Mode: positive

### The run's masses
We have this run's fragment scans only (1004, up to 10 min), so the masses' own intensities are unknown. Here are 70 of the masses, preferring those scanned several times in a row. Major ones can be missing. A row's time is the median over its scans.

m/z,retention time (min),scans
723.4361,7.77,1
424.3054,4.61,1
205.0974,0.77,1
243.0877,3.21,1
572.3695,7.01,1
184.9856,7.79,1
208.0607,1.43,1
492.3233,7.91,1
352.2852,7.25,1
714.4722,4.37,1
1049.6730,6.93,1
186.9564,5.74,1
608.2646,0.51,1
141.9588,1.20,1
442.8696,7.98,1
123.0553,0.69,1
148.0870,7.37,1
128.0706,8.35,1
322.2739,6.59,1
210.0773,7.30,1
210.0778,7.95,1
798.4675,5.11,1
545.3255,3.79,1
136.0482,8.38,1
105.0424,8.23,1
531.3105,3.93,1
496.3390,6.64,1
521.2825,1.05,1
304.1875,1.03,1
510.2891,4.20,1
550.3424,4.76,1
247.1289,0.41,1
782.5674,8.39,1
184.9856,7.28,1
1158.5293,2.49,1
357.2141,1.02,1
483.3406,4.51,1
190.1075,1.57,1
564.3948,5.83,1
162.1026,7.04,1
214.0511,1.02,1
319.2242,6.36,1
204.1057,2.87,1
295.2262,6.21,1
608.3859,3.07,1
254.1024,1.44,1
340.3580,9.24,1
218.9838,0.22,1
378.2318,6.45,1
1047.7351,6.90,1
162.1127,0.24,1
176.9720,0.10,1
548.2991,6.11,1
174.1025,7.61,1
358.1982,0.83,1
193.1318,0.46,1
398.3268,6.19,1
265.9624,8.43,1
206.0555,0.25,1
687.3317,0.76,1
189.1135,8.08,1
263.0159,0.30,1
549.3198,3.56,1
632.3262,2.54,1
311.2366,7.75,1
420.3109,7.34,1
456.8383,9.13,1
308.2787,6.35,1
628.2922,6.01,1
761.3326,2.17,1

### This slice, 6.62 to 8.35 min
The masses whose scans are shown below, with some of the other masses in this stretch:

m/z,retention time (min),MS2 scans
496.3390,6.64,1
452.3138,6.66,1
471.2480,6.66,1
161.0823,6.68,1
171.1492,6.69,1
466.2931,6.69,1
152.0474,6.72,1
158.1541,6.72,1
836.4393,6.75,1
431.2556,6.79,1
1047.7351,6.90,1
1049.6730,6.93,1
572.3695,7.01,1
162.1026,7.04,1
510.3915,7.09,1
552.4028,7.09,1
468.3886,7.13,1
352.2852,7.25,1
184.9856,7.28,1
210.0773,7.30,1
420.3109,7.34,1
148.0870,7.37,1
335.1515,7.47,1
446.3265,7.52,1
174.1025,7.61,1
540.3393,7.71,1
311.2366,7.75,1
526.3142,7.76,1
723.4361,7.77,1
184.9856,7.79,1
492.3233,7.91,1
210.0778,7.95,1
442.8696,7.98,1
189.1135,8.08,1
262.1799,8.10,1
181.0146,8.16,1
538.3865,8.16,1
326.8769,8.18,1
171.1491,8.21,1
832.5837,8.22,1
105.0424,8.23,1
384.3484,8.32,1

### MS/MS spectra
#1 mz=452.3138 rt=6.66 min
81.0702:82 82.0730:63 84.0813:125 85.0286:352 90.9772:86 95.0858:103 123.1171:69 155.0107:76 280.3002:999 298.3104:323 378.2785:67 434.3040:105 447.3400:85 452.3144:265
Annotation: A weak lead: LPE O-17:1, C22H46NO6P, [M+H]+. This scan alone may not settle the call. Estimated probability 0.61.
Peak assignments:
- 81.0702 C6H9+
- 84.0813 C5H10N+
- 85.0286 C4H5O2+
- 95.0858 C7H11+
- 123.1171 C9H15+
- 155.0107 C3H8O5P+
- 280.3002 C19H38N+
- 298.3104 C19H40NO+
- 378.2785 C19H41NO4P+ loss of C3H6O2
- 434.3040 C22H45NO5P+ loss of H2O
- 452.3144 C22H47NO6P+ (precursor)

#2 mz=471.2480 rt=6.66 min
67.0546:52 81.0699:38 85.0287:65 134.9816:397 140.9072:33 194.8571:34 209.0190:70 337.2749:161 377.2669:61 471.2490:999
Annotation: [M+Na]+ of C22H41O7P; a weak lead is CCCCCC=CCC=CCCCCCCCC(=O)OCC(O)COP(=O)(O)OC or something close to it. Estimated probability 0.54. Likely class: Glycerophospholipids.
Peak assignments:
- 67.0546 C5H7+
- 81.0699 C6H9+
- 85.0287 C4H5O2+
- 134.9816 CH5NaO4P+
- 209.0190 C4H11NaO6P+
- 337.2749 C21H37O3+
- 377.2669 C21H38NaO4+ loss of CH3O3P
- 471.2490 C22H41NaO7P+ (precursor)

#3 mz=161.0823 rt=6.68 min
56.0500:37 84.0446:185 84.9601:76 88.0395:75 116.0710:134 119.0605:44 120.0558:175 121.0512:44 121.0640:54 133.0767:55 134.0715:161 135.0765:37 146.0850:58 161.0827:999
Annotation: The ion is C8H9N4+.

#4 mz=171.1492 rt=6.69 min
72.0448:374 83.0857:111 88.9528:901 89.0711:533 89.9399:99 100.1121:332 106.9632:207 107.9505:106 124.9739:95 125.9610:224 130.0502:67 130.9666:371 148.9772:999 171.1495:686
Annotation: Ion C9H19N2O+, likely [M+H]+ of C9H18N2O; structure open.

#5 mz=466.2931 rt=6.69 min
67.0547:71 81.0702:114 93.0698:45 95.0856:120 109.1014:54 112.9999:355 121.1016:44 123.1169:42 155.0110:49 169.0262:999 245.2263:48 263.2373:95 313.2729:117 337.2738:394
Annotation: Elutes with scan 2, and the two masses fit one molecule, C22H41O7P, as [M+Na]+ there and [M+NH4]+ here. [M+NH4]+ of C22H41O7P; a weak lead is CCCCCC=CCC=CCCCCCCCC(=O)OCC(O)COP(=O)(O)OC or something close to it. Estimated probability 0.58. Likely class: Glycerophospholipids.
Peak assignments:
- 67.0547 C5H7+
- 81.0702 C6H9+
- 93.0698 C7H9+
- 95.0856 C7H11+
- 109.1014 C8H13+
- 112.9999 CH6O4P+
- 121.1016 C9H13+
- 123.1169 C9H15+
- 155.0110 C3H8O5P+
- 169.0262 C4H10O5P+
- 245.2263 C18H29+
- 263.2373 C18H31O+
- 313.2729 C19H37O3+
- 337.2738 C21H37O3+

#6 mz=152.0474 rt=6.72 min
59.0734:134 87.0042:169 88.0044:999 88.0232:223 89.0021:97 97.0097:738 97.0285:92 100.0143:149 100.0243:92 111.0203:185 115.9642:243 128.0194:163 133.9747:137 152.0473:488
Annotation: Low-mass fragments fit 97.0285 C5H5O2+.

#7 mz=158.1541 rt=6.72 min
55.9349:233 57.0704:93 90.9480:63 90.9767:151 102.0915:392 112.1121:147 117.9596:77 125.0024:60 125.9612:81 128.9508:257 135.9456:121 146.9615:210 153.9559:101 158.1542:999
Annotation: Ion C9H20NO+, likely [M+H]+ of C9H19NO; structure open.

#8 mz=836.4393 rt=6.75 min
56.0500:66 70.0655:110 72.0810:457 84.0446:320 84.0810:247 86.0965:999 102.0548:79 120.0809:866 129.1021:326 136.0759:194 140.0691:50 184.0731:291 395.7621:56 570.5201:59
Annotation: Low-mass fragments fit 136.0759 C8H10NO+, 120.0809 C8H10N+, 102.0548 C4H8NO2+, 86.0965 C5H12N+, 84.0810 C5H10N+, 84.0446 C4H6NO+, 72.0810 C4H10N+, 70.0655 C4H8N+, 56.0500 C3H6N+. Possible markers: 136.0759 (tyrosine immonium), 120.0809 (phenylalanine immonium), 84.0810 (lysine or pipecolate immonium).

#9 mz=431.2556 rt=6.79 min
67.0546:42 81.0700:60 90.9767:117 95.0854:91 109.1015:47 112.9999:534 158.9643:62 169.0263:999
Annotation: Tentative composition C22H40O6P+. This ion alone may not settle the call. Estimated probability 0.58.
Peak assignments:
- 67.0546 C5H7+
- 81.0700 C6H9+
- 95.0854 C7H11+
- 109.1015 C8H13+
- 112.9999 CH6O4P+
- 169.0263 C4H10O5P+

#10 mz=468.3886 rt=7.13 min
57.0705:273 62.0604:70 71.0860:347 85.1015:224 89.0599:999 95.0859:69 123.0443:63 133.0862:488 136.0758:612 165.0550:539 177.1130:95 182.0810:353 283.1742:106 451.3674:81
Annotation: The ion is C24H54NO7+. Estimated probability 0.96. Likely class: Organooxygen compounds.
Peak assignments:
- 57.0705 C4H9+
- 71.0860 C5H11+
- 85.1015 C6H13+
- 95.0859 C7H11+
- 123.0443 C7H7O2+
- 283.1742 C12H27O7+

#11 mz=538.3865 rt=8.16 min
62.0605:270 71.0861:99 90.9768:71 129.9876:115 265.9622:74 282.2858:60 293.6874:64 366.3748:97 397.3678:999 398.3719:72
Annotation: lysophosphatidylethanolamine; LPE 22:0; C27H56NO7P; [M+H]+.
Peak assignments:
- 62.0605 C2H8NO+
- 71.0861 C5H11+
- 366.3748 C24H48NO+
- 397.3678 C25H49O3+

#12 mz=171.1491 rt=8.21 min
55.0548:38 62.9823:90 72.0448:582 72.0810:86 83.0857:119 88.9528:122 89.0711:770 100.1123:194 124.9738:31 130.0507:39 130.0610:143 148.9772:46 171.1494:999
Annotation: Ion C9H19N2O+, likely [M+H]+ of C9H18N2O; structure open. Estimated probability 0.93.
Peak assignments:
- 55.0548 C4H7+
- 72.0448 C3H6NO+ loss of C6H13N
- 72.0810 C4H10N+ loss of C5H9NO
- 83.0857 C6H11+ loss of C3H8N2O
- 89.0711 C3H9N2O+ loss of C6H10
- 100.1123 C6H14N+ loss of C3H5NO
- 171.1494 C9H19N2O+ (precursor)

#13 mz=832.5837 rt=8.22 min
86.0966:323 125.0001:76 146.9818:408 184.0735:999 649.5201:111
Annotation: Ion C48H83NO8P+, likely [M+H]+ of C48H82NO8P; structure open. Estimated probability 0.96. Likely class: Glycerophospholipids.
Peak assignments:
- 86.0966 C5H12N+
- 125.0001 C2H6O4P+
- 184.0735 C5H15NO4P+

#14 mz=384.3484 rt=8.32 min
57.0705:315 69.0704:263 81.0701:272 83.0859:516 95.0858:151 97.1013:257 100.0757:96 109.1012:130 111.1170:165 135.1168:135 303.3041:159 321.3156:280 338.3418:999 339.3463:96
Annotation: Ion C23H46NO3+, likely [M+H]+ of C23H45NO3; structure open. Estimated probability 0.93.
Structure candidates for C23H45NO3 [M+H]+, most likely first:
- 23-amino-23-oxotricosanoic acid, NC(=O)CCCCCCCCCCCCCCCCCCCCCC(=O)O, p=0.14
- other, p=0.86
Peak assignments:
- 57.0705 C4H9+
- 69.0704 C5H9+
- 81.0701 C6H9+
- 83.0859 C6H11+
- 95.0858 C7H11+
- 97.1013 C7H13+
- 100.0757 C5H10NO+
- 109.1012 C8H13+
- 111.1170 C8H15+
- 135.1168 C10H15+
- 303.3041 C22H39+
- 321.3156 C22H41O+ loss of CH5NO2
- 338.3418 C22H44NO+ loss of CH2O2

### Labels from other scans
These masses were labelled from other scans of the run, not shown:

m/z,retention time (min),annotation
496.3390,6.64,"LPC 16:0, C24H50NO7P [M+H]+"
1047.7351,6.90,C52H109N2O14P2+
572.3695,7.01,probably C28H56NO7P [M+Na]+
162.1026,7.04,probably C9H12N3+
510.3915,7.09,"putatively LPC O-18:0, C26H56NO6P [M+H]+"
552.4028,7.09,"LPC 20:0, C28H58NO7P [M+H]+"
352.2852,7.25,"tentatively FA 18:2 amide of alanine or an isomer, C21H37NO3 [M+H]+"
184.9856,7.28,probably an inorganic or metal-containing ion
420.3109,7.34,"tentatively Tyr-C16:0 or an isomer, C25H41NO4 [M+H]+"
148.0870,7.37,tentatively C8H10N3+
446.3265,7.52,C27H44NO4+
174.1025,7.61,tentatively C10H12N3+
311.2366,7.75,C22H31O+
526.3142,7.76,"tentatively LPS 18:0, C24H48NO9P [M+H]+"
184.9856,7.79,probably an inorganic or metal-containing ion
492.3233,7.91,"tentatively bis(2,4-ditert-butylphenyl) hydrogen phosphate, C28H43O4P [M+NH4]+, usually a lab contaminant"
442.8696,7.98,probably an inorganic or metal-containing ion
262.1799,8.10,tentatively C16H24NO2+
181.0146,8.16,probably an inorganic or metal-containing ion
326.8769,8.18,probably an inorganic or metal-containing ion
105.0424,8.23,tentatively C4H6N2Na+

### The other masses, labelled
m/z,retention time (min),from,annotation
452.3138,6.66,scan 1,"tentatively LPE O-17:1, C22H46NO6P [M+H]+"
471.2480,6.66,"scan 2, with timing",probably [M+Na]+ of the molecule that gives 466.2931 (tentatively CCCCCC=CCC=CCCCCCCCC(=O)OCC(O)COP(=O)(O)OC or an isomer)
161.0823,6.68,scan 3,probably C8H9N4+
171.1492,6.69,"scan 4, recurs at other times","probably C9H18N2O [M+H]+ (perhaps background, or a peak's tail)"
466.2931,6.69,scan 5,"tentatively CCCCCC=CCC=CCCCCCCCC(=O)OCC(O)COP(=O)(O)OC or an isomer, C22H41O7P [M+NH4]+"
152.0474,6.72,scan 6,no label
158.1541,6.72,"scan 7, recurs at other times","probably C9H19NO [M+H]+ (perhaps background, or a peak's tail)"
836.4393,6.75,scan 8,no label
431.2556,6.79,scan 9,tentatively C22H40O6P+
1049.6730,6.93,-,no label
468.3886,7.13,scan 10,C24H54NO7+
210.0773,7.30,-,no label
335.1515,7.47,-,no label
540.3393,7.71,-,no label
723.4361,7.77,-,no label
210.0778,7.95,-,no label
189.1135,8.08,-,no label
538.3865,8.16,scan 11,"LPE 22:0, C27H56NO7P [M+H]+"
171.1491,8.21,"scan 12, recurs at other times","probably C9H18N2O [M+H]+ (perhaps background, or a peak's tail)"
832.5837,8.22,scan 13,probably C48H82NO8P [M+H]+
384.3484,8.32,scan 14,probably C23H45NO3 [M+H]+

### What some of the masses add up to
- At 6.69 min, 2 masses probably come from one molecule, tentatively CCCCCC=CCC=CCCCCCCCC(=O)OCC(O)COP(=O)(O)OC or an isomer (C22H41O7P): 466.2931 [M+NH4]+ and 471.2480 [M+Na]+.